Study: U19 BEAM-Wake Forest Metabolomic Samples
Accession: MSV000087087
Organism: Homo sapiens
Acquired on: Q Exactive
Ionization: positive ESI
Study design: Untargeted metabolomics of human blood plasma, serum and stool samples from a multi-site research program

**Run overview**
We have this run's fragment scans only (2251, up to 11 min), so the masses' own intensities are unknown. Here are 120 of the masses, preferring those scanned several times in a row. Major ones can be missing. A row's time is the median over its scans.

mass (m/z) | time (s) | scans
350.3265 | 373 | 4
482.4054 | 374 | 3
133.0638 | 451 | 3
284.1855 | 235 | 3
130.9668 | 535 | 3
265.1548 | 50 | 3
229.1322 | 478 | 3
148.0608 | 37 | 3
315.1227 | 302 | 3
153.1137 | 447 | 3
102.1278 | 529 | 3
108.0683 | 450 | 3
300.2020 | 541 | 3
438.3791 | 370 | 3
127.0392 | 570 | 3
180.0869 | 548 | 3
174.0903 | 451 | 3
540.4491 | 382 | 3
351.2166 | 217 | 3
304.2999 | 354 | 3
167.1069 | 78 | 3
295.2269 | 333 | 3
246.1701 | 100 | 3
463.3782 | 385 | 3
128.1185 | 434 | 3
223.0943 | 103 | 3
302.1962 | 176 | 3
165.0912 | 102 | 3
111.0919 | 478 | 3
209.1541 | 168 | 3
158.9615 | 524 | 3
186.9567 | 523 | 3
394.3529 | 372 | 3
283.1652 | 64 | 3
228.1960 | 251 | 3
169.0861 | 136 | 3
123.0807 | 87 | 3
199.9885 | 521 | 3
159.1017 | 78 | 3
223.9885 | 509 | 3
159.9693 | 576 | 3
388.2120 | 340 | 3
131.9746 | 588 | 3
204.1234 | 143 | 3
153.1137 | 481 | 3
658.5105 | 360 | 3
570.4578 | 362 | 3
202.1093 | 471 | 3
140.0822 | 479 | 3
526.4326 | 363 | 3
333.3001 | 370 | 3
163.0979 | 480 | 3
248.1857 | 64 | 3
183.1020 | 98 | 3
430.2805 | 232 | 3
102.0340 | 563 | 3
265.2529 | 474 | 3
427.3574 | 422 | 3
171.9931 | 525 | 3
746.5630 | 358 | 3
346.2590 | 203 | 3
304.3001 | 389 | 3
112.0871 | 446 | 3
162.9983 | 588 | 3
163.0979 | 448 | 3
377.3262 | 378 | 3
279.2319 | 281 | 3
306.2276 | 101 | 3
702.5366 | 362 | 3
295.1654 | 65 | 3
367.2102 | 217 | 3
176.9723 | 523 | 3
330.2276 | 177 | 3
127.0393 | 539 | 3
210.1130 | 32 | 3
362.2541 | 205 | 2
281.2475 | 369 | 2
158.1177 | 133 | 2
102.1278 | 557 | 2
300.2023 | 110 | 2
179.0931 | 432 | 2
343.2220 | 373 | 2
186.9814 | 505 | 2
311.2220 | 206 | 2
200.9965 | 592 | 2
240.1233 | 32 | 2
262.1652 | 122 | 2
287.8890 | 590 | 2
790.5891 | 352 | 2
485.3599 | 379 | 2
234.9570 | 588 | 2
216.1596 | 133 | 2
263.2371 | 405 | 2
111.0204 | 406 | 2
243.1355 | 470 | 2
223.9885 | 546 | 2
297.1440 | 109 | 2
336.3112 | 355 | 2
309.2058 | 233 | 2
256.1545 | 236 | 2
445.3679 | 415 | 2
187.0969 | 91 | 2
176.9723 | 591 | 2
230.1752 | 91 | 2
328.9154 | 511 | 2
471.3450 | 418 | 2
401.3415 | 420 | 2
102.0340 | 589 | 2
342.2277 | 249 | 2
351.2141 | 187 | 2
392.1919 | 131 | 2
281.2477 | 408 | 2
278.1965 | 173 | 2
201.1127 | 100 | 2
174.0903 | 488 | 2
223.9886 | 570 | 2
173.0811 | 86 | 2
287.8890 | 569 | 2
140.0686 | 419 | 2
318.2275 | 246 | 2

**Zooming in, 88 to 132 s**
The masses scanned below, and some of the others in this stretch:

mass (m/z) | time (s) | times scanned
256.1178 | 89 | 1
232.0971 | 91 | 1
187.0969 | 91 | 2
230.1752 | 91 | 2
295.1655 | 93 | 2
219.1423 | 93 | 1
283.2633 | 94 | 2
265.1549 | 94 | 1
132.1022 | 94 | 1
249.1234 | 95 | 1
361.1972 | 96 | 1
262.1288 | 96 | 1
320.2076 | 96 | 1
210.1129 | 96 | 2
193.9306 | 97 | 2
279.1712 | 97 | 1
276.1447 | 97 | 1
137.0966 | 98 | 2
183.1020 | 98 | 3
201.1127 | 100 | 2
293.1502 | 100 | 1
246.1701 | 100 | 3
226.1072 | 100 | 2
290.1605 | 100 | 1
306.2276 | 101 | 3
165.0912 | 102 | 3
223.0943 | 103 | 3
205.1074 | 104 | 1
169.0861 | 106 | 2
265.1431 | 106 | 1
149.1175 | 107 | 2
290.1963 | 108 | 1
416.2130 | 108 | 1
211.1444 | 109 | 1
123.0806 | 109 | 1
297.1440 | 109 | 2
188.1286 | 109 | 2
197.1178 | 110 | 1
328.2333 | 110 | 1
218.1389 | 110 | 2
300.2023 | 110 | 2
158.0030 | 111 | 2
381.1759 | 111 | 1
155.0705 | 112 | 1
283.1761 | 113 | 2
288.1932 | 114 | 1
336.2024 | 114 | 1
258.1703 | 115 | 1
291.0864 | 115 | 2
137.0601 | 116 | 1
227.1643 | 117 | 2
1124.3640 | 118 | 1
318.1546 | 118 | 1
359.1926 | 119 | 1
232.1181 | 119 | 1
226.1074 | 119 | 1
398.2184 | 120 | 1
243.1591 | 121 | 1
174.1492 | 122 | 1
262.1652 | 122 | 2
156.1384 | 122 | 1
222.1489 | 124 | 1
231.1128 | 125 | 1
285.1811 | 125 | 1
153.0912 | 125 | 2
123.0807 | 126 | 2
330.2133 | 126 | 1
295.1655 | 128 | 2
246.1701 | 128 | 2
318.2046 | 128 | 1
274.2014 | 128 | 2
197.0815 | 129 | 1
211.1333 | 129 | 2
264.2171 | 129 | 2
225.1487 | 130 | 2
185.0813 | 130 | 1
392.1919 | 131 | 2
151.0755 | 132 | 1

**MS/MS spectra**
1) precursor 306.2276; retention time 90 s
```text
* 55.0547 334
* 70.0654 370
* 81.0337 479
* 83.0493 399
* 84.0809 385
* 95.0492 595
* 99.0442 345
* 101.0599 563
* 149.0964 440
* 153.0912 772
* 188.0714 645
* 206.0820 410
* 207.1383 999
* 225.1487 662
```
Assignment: Tentative composition C15H32NO5+.
Annotated peaks:
  55.0547: C4H7+
  81.0337: C5H5O+
  83.0493: C5H7O+
  95.0492: C6H7O+
  99.0442: C5H7O2+
  101.0599: C5H9O2+
  149.0964: C10H13O+
  153.0912: C9H13O2+
  207.1383: C13H19O2+
  225.1487: C13H21O3+

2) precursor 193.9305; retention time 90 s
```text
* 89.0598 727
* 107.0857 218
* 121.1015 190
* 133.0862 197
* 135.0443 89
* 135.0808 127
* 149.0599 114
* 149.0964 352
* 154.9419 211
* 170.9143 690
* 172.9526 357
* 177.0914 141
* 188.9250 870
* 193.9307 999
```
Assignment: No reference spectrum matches. No formula scored well.

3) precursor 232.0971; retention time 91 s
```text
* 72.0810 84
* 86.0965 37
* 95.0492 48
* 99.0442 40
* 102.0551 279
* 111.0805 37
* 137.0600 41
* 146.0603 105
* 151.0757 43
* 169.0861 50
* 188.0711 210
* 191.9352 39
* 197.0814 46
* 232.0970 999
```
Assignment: Tentative composition C13H14NO3+. A better scan would help confirm this.
Annotated peaks:
  95.0492: C6H7O+
  99.0442: C5H7O2+
  102.0551: C4H8NO2+
  111.0805: C7H11O+
  137.0600: C8H9O2+ (loss of C5H5NO)
  146.0603: C9H8NO+ (loss of C4H6O2)
  151.0757: C9H11O2+ (loss of C4H3NO)
  188.0711: C11H10NO2+ (loss of C2H4O)
  232.0970: C13H14NO3+ precursor

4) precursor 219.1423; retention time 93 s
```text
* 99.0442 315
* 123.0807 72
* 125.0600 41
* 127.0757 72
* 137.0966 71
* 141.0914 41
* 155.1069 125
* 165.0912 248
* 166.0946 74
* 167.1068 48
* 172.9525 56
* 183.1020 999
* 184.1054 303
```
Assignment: C10H20NO4+; most likely C10H16O4 as [M+NH4]+. No structure assigned. What was isolated is the M+1 isotope of that ion.

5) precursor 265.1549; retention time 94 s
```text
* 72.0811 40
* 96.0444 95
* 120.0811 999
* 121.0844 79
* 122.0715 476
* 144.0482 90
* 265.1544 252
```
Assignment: Likely Phenylalanylvaline, CC(C)C(NC(=O)C(N)Cc1ccccc1)C(=O)O or a close isomer (C14H20N2O3, [M+H]+).
Annotated peaks:
  72.0811: C4H10N+
  96.0444: C5H6NO+
  120.0811: C8H10N+
  265.1544: C14H21N2O3+ precursor

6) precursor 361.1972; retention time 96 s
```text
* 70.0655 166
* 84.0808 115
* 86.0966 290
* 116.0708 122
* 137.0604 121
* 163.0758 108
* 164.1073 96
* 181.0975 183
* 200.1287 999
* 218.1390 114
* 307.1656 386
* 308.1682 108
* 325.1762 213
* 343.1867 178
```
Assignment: C16H29N2O7+; most likely C16H28N2O7 as [M+H]+. No structure assigned. Class: Carboxylic acids and derivatives.
Annotated peaks:
  70.0655: C4H8N+
  84.0808: C5H10N+
  86.0966: C5H12N+
  116.0708: C5H10NO2+
  137.0604: C8H9O2+
  163.0758: C10H11O2+
  164.1073: C10H14NO+
  181.0975: C9H13N2O2+
  200.1287: C10H18NO3+
  218.1390: C10H20NO4+
  307.1656: C16H23N2O4+ (loss of 3 H2O)
  325.1762: C16H25N2O5+ (loss of 2 H2O)
  343.1867: C16H27N2O6+ (loss of H2O)

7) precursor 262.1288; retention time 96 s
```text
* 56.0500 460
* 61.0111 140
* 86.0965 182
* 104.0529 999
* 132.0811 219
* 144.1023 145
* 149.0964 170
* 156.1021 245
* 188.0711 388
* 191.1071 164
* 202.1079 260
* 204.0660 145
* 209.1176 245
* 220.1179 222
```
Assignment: C11H20NO6+; most likely C11H19NO6 as [M+H]+. No structure assigned. A better scan would help confirm this.
Annotated peaks:
  56.0500: C3H6N+
  86.0965: C5H12N+
  132.0811: C9H10N+
  144.1023: C7H14NO2+
  149.0964: C10H13O+
  156.1021: C8H14NO2+
  202.1079: C9H16NO4+ (loss of C2H4O2)
  220.1179: C9H18NO5+ (loss of C2H2O)

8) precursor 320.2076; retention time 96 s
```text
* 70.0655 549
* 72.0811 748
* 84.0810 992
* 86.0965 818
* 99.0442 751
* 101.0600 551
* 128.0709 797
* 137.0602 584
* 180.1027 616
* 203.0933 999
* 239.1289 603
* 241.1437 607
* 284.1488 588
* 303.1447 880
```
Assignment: Tentative composition C15H30NO6+. A better scan would help confirm this.
Annotated peaks:
  70.0655: C4H8N+
  72.0811: C4H10N+
  84.0810: C5H10N+
  86.0965: C5H12N+
  99.0442: C5H7O2+
  101.0600: C5H9O2+
  128.0709: C6H10NO2+
  137.0602: C8H9O2+
  239.1289: C13H19O4+
  241.1437: C13H21O4+

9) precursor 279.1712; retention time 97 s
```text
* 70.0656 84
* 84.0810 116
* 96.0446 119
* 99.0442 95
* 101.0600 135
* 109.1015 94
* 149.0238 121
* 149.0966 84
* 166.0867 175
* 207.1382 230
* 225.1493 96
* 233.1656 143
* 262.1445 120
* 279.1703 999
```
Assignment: Tentative composition C15H23N2O3+. A better scan would help confirm this.
Annotated peaks:
  70.0656: C4H8N+
  84.0810: C5H10N+
  96.0446: C5H6NO+
  99.0442: C5H7O2+
  101.0600: C5H9O2+
  109.1015: C8H13+
  149.0238: C8H5O3+
  149.0966: C10H13O+
  166.0867: C9H12NO2+
  207.1382: C13H19O2+ (loss of C2H4N2O)
  225.1493: C13H21O3+ (loss of C2H2N2)
  233.1656: C14H21N2O+ (loss of CH2O2)
  262.1445: C15H20NO3+ (loss of NH3)
  279.1703: C15H23N2O3+ precursor
Chance of each structure for C15H22N2O3 [M+H]+:
  0.10 H-Ile-Phe, CCC(C)C(N)C(=O)NC(Cc1ccccc1)C(=O)O
  0.05 H-Leu-Phe-OH, CC(C)CC(N)C(=O)NC(Cc1ccccc1)C(=O)O
  0.85 not listed

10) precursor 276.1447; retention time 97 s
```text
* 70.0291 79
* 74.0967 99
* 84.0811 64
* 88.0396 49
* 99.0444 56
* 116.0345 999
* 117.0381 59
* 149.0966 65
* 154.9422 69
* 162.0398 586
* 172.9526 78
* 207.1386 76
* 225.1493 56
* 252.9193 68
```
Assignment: C12H22NO6+; most likely C12H21NO6 as [M+H]+. No structure assigned. Class: Carboxylic acids and derivatives. A better scan would help confirm this.
Annotated peaks:
  70.0291: C3H4NO+
  74.0967: C4H12N+
  84.0811: C5H10N+
  88.0396: C3H6NO2+
  99.0444: C5H7O2+
  116.0345: C4H6NO3+
  149.0966: C10H13O+
  162.0398: C5H8NO5+

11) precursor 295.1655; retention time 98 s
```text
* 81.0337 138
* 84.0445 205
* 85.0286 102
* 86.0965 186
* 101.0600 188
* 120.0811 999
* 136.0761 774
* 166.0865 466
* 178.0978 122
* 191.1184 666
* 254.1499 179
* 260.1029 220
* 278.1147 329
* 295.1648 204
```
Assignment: Likely H-Tyr-Leu-OH, CC(C)CC(NC(=O)C(N)Cc1ccc(O)cc1)C(=O)O or a close isomer (C15H22N2O4, [M+H]+).
Annotated peaks:
  81.0337: C5H5O+
  84.0445: C4H6NO+
  85.0286: C4H5O2+
  86.0965: C5H12N+
  101.0600: C5H9O2+
  120.0811: C8H10N+
  136.0761: C8H10NO+
  166.0865: C9H12NO2+
  191.1184: C11H15N2O+
  295.1648: C15H23N2O4+ precursor

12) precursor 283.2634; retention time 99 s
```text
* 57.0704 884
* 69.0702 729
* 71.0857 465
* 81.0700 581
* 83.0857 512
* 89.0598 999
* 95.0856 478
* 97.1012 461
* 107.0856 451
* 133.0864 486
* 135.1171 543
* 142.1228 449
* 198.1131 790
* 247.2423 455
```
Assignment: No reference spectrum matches. No formula scored well. Precursor loses 2 H2O to 247.2423. By mass alone: 97.1012 C7H13+, 95.0856 C7H11+, 89.0598 C4H9O2+, 83.0857 C6H11+, 81.0700 C6H9+, 71.0857 C5H11+, 69.0702 C5H9+, 57.0704 C4H9+. Possible markers: 89.0598 (polyethylene glycol unit).

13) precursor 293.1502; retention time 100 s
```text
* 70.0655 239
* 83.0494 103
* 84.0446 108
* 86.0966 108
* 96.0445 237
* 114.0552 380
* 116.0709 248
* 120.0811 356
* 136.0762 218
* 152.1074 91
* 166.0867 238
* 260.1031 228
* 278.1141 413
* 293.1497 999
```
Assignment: Tentative composition C15H21N2O4+. A better scan would help confirm this.
Annotated peaks:
  70.0655: C4H8N+
  83.0494: C5H7O+
  84.0446: C4H6NO+
  86.0966: C5H12N+
  96.0445: C5H6NO+
  114.0552: C5H8NO2+
  116.0709: C5H10NO2+
  120.0811: C8H10N+
  136.0762: C8H10NO+
  152.1074: C9H14NO+
  166.0867: C9H12NO2+
  293.1497: C15H21N2O4+ precursor

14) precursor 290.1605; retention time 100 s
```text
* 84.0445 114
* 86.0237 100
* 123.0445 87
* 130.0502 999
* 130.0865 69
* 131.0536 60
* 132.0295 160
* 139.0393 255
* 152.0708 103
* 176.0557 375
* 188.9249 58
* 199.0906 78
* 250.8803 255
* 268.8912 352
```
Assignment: Tentative composition C13H24NO6+.
Annotated peaks:
  84.0445: C4H6NO+
  86.0237: C3H4NO2+
  123.0445: C7H7O2+
  130.0502: C5H8NO3+
  130.0865: C6H12NO2+
  132.0295: C4H6NO4+
  139.0393: C7H7O3+
  152.0708: C8H10NO2+
  176.0557: C6H10NO5+

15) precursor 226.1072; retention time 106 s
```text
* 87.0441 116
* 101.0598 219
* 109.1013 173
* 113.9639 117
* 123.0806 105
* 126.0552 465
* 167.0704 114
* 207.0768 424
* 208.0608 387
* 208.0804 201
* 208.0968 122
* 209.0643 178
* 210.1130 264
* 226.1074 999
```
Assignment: Tentative composition C11H16NO4+.
Annotated peaks:
  87.0441: C4H7O2+
  101.0598: C5H9O2+
  109.1013: C8H13+
  123.0806: C8H11O+
  126.0552: C6H8NO2+
  167.0704: C9H11O3+ (loss of C2H5NO)
  208.0968: C11H14NO3+ (loss of H2O)
  226.1074: C11H16NO4+ precursor

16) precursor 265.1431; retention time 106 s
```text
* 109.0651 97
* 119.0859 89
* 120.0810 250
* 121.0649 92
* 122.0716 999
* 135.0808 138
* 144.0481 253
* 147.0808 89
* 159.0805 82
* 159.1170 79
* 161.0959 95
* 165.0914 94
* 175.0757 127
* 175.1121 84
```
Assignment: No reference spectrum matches. No formula scored well. By mass alone: 165.0914 C10H13O2+, 161.0959 C11H13O+, 159.1170 C12H15+, 135.0808 C9H11O+, 122.0716 C6H8N3+, 121.0649 C8H9O+, 120.0810 C8H10N+, 119.0859 C9H11+, 109.0651 C7H9O+. Possible markers: 120.0810 (phenylalanine immonium).

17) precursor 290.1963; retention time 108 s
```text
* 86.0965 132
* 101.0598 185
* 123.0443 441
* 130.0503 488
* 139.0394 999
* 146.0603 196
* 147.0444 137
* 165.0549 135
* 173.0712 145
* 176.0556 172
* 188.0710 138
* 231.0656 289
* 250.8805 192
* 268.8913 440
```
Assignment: Tentatively the lipid CAR 7:0;O (C14H27NO5, [M+H]+). A better scan would help confirm this.
Annotated peaks:
  86.0965: C5H12N+
  101.0598: C5H9O2+
  123.0443: C7H7O2+
  130.0503: C5H8NO3+
  139.0394: C7H7O3+
  146.0603: C9H8NO+
  147.0444: C9H7O2+
  176.0556: C6H10NO5+

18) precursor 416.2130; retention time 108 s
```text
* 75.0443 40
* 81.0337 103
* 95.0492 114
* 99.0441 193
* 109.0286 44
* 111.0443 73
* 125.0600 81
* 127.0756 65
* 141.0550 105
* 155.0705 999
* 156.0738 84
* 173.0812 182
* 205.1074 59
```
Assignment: C16H34NO11+; most likely C16H30O11 as [M+NH4]+. No structure assigned.
Annotated peaks:
  75.0443: C3H7O2+
  81.0337: C5H5O+
  95.0492: C6H7O+
  99.0441: C5H7O2+
  109.0286: C6H5O2+
  111.0443: C6H7O2+
  125.0600: C7H9O2+
  127.0756: C7H11O2+
  141.0550: C7H9O3+
  155.0705: C8H11O3+
  173.0812: C8H13O4+
  205.1074: C9H17O5+

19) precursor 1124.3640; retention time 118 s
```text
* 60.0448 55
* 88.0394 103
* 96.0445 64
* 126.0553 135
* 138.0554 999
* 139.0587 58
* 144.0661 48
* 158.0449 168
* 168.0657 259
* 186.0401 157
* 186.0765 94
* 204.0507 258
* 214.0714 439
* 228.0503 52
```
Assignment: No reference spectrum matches. No formula scored well. By mass alone: 168.0657 C8H10NO3+, 158.0449 C6H8NO4+, 138.0554 C7H8NO2+, 126.0553 C6H8NO2+, 96.0445 C5H6NO+, 88.0394 C3H6NO2+, 60.0448 C2H6NO+.

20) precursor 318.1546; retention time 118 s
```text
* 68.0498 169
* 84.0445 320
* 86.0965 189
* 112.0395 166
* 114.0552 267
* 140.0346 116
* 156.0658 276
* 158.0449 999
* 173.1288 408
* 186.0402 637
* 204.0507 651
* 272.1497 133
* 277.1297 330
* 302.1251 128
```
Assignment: Tentative composition C14H24NO7+.
Annotated peaks:
  68.0498: C4H6N+
  84.0445: C4H6NO+
  86.0965: C5H12N+
  112.0395: C5H6NO2+
  114.0552: C5H8NO2+
  140.0346: C6H6NO3+
  156.0658: C7H10NO3+
  158.0449: C6H8NO4+
  186.0402: C7H8NO5+
  204.0507: C7H10NO6+
  272.1497: C13H22NO5+ (loss of CH2O2)

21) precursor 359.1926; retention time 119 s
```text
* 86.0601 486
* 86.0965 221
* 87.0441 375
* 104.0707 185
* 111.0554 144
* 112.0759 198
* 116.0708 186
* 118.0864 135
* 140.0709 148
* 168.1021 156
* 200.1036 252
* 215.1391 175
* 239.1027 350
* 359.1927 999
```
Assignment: C15H27N4O6+; most likely C15H26N4O6 as [M+H]+. No structure assigned. A better scan would help confirm this.
Annotated peaks:
  86.0601: C4H8NO+
  86.0965: C5H12N+
  87.0441: C4H7O2+
  104.0707: C4H10NO2+
  111.0554: C5H7N2O+
  112.0759: C6H10NO+
  116.0708: C5H10NO2+
  118.0864: C5H12NO2+
  140.0709: C7H10NO2+
  168.1021: C9H14NO2+
  200.1036: C8H14N3O3+
  215.1391: C10H19N2O3+
  239.1027: C11H15N2O4+
  359.1927: C15H27N4O6+ precursor

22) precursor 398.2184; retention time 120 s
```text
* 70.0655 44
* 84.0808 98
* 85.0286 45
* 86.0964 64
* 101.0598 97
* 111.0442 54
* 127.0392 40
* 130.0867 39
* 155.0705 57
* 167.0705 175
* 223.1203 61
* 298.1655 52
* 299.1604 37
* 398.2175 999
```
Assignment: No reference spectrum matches. Ranked ion formulas (unconfirmed): C20H32NO7+, score 0.52. If C20H32NO7+: fragment formulas: 298.1655 C15H24NO5+, 167.0705 C9H11O3+, 155.0705 C8H11O3+, 127.0392 C6H7O3+, 111.0442 C6H7O2+, 101.0598 C5H9O2+, 85.0286 C4H5O2+.

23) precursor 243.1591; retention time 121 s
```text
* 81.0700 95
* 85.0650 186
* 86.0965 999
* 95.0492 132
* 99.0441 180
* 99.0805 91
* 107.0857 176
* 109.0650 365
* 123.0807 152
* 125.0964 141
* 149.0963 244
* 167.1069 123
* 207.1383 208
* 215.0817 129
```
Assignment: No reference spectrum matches. No formula scored well. Precursor loses 2 H2O to 207.1383. By mass alone: 125.0964 C8H13O+, 123.0807 C8H11O+, 109.0650 C7H9O+, 107.0857 C8H11+, 99.0805 C6H11O+, 99.0441 C5H7O2+, 95.0492 C6H7O+, 86.0965 C5H12N+, 85.0650 C5H9O+, 81.0700 C6H9+. Possible markers: 86.0965 (leucine or isoleucine immonium).

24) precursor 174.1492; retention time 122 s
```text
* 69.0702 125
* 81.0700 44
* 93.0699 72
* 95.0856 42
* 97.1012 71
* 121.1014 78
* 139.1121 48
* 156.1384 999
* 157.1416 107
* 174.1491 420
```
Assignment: [M+H]+ of C9H19NO2; best candidate, uncertain: 9-aminononanoic acid, NCCCCCCCCC(=O)O.
Annotated peaks:
  69.0702: C5H9+
  81.0700: C6H9+
  93.0699: C7H9+
  95.0856: C7H11+
  97.1012: C7H13+ (loss of C2H7NO2)
  121.1014: C9H13+ (loss of 2 H2O + NH3)
  139.1121: C9H15O+ (loss of H2O + NH3)
  156.1384: C9H18NO+ (loss of H2O)
  174.1491: C9H20NO2+ precursor
Chance of each structure for C9H19NO2 [M+H]+:
  0.68 9-aminononanoic acid, NCCCCCCCCC(=O)O
  0.32 not listed

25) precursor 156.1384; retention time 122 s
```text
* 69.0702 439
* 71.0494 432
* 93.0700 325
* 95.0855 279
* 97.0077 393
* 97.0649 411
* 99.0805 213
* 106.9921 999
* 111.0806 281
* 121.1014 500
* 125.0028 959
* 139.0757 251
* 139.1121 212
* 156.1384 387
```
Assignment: Comes out with scan 24, and together they fit one molecule, C9H19NO2, as [M+H]+ there and [M+H-H2O]+ here. That would make the ion C9H18NO+.
Annotated peaks:
  69.0702: C5H9+ (loss of C4H9NO)
  71.0494: C4H7O+ (loss of C5H11N)
  93.0700: C7H9+
  95.0855: C7H11+ (loss of C2H7NO)
  97.0649: C6H9O+ (loss of C3H9N)
  99.0805: C6H11O+ (loss of C3H7N)
  111.0806: C7H11O+ (loss of C2H7N)
  121.1014: C9H13+ (loss of H2O + NH3)
  139.1121: C9H15O+ (loss of NH3)
  156.1384: C9H18NO+ precursor

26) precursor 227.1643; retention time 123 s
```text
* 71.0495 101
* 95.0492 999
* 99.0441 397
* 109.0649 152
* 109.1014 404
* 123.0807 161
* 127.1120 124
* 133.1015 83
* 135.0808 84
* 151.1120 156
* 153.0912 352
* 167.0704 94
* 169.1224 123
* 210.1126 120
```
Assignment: Ion formula C13H23O3+; adduct and structure open.
Annotated peaks:
  71.0495: C4H7O+
  95.0492: C6H7O+
  99.0441: C5H7O2+
  109.0649: C7H9O+
  109.1014: C8H13+
  123.0807: C8H11O+
  127.1120: C8H15O+
  133.1015: C10H13+
  151.1120: C10H15O+ (loss of C3H8O2)
  153.0912: C9H13O2+ (loss of C4H10O)
  169.1224: C10H17O2+ (loss of C3H6O)

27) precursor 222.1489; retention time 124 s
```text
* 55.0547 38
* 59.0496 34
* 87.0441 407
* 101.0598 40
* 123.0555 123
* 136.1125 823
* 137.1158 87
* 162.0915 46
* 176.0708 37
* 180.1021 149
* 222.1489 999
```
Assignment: Ion formula C13H20NO2+; adduct and structure open.
Annotated peaks:
  55.0547: C4H7+
  59.0496: C3H7O+
  87.0441: C4H7O2+
  101.0598: C5H9O2+
  136.1125: C9H14N+ (loss of C4H6O2)
  162.0915: C10H12NO+ (loss of C3H8O)
  180.1021: C10H14NO2+ (loss of C3H6)
  222.1489: C13H20NO2+ precursor

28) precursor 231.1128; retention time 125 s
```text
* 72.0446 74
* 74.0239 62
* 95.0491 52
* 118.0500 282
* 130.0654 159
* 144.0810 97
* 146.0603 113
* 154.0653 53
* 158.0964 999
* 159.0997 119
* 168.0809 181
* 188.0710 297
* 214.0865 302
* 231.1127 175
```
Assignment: Level 3: C13H14N2O2 | [M+H]+ | Tetrahydroharman-3-carboxylic acid or isomer | CC1NC(C(=O)O)Cc2c1[nH]c1ccccc21.
Annotated peaks:
  74.0239: C2H4NO2+
  130.0654: C9H8N+
  144.0810: C10H10N+ (loss of C3H5NO2)
  146.0603: C9H8NO+ (loss of C4H7NO)
  154.0653: C11H8N+ (loss of C2H7NO2)
  158.0964: C11H12N+ (loss of C2H3NO2)
  168.0809: C12H10N+ (loss of CH5NO2)
  188.0710: C11H10NO2+ (loss of C2H5N)
  214.0865: C13H12NO2+ (loss of NH3)
  231.1127: C13H15N2O2+ precursor

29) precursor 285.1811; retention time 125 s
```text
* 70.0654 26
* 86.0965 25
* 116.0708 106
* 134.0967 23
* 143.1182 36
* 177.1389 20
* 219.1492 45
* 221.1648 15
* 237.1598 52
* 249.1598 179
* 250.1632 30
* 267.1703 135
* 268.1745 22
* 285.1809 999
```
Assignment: Tentative composition C14H25N2O4+.
Annotated peaks:
  70.0654: C4H8N+
  86.0965: C5H12N+
  116.0708: C5H10NO2+
  134.0967: C9H12N+
  143.1182: C7H15N2O+
  177.1389: C11H17N2+
  219.1492: C13H19N2O+
  221.1648: C13H21N2O+ (loss of CH2O2 + H2O)
  237.1598: C13H21N2O2+ (loss of CH4O2)
  249.1598: C14H21N2O2+ (loss of 2 H2O)
  267.1703: C14H23N2O3+ (loss of H2O)
  285.1809: C14H25N2O4+ precursor

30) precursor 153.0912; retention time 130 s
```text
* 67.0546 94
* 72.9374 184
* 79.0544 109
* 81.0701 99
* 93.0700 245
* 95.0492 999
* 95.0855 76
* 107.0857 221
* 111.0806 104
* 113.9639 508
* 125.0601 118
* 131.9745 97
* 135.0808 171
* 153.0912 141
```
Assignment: Ion formula C9H13O2+; adduct and structure open.
Annotated peaks:
  67.0546: C5H7+ (loss of C4H6O2)
  79.0544: C6H7+ (loss of C3H6O2)
  81.0701: C6H9+ (loss of C3H4O2)
  93.0700: C7H9+ (loss of C2H4O2)
  95.0492: C6H7O+ (loss of C3H6O)
  95.0855: C7H11+ (loss of C2H2O2)
  107.0857: C8H11+ (loss of CH2O2)
  111.0806: C7H11O+ (loss of C2H2O)
  125.0601: C7H9O2+ (loss of C2H4)
  135.0808: C9H11O+ (loss of H2O)
  153.0912: C9H13O2+ precursor

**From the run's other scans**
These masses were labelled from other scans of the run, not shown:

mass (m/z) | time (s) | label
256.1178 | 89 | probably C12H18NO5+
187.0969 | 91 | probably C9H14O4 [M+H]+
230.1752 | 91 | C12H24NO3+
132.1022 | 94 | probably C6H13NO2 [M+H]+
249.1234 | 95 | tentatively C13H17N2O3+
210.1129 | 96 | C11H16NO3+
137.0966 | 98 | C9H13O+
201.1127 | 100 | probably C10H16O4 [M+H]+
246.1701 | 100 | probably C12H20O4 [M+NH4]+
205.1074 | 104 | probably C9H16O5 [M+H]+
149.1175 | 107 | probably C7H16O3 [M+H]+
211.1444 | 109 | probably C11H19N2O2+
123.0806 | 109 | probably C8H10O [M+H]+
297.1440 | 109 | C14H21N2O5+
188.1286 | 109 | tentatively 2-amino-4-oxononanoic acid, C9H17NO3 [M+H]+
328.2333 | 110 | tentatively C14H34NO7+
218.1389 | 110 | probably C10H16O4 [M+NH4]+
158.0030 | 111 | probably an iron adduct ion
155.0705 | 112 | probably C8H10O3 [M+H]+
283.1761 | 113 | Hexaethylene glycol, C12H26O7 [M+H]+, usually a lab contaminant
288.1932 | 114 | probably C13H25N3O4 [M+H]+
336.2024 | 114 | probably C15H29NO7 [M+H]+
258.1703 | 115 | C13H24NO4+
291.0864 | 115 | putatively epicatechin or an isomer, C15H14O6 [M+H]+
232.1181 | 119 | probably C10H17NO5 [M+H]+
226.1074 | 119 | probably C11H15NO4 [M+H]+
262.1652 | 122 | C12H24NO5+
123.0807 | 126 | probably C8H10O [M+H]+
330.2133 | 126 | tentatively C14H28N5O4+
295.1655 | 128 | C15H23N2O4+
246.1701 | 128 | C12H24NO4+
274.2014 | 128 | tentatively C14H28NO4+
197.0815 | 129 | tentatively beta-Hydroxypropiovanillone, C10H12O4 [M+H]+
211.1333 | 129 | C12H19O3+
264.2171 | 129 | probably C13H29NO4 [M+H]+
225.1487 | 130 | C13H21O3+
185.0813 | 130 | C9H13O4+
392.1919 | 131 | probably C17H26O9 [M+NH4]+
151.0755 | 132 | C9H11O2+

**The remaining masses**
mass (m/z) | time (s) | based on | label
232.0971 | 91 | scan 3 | tentatively C13H14NO3+
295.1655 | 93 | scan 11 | likely H-Tyr-Leu-OH or an isomer, C15H22N2O4 [M+H]+
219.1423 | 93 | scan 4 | perhaps an isotope peak of C10H20NO4+
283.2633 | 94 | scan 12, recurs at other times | unassigned (perhaps background, or a peak's tail)
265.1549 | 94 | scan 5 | likely Phenylalanylvaline or an isomer, C14H20N2O3 [M+H]+
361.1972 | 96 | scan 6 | probably C16H28N2O7 [M+H]+
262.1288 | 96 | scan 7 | probably C11H19NO6 [M+H]+
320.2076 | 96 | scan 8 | tentatively C15H30NO6+
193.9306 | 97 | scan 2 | unassigned
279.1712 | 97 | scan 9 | tentatively C15H23N2O3+
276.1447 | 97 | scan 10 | probably C12H21NO6 [M+H]+
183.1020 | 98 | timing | probably [M+H-H2O]+ of the molecule that gives 201.1127 (C10H16O4)
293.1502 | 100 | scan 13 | tentatively C15H21N2O4+
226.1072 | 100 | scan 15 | tentatively C11H16NO4+
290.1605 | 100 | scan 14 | tentatively C13H24NO6+
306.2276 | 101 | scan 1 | tentatively C15H32NO5+
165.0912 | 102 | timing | probably [M+H-2H2O]+ of the molecule that gives 201.1127 (C10H16O4)
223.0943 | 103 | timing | probably [M+Na]+ of the molecule that gives 201.1127 (C10H16O4)
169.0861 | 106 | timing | probably [M+H-2H2O]+ of the molecule that gives 205.1074 (C9H16O5)
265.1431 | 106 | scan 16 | unassigned
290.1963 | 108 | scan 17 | tentatively CAR 7:0;O, C14H27NO5 [M+H]+
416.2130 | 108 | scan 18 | probably C16H30O11 [M+NH4]+
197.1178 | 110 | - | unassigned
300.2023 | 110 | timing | probably [M+NH4]+ of the molecule that gives 283.1761 (Hexaethylene glycol), usually a lab contaminant
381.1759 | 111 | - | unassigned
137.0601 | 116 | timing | probably [M+H-H2O]+ of the molecule that gives 155.0705 (C8H10O3)
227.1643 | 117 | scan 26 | C13H23O3+
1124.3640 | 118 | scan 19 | unassigned
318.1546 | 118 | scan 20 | tentatively C14H24NO7+
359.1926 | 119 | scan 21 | probably C15H26N4O6 [M+H]+
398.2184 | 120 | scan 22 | unassigned
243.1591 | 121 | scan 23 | unassigned
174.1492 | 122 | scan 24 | tentatively 9-aminononanoic acid, C9H19NO2 [M+H]+
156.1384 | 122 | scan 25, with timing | probably [M+H-H2O]+ of the molecule that gives 174.1492 (tentatively 9-aminononanoic acid)
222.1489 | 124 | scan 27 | C13H20NO2+
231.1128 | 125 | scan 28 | tentatively Tetrahydroharman-3-carboxylic acid or an isomer, C13H14N2O2 [M+H]+
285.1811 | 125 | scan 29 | tentatively C14H25N2O4+
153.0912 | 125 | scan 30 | C9H13O2+
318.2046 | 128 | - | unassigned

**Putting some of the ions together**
- At 100 s, 4 masses probably come from one molecule, C10H16O4: 201.1127 [M+H]+, 223.0943 [M+Na]+, 183.1020 [M+H-H2O]+ and 165.0912 [M+H-2H2O]+.
- At 104 s, 2 masses probably come from one molecule, C9H16O5: 205.1074 [M+H]+ and 169.0861 [M+H-2H2O]+.
- At 112 s, 2 masses probably come from one molecule, C8H10O3: 155.0705 [M+H]+ and 137.0601 [M+H-H2O]+.
- At 113 s, 2 masses probably come from one molecule, Hexaethylene glycol (C12H26O7), usually a lab contaminant: 283.1761 [M+H]+ and 300.2023 [M+NH4]+.
- At 122 s, 2 masses probably come from one molecule, tentatively 9-aminononanoic acid (C9H19NO2): 174.1492 [M+H]+ and 156.1384 [M+H-H2O]+.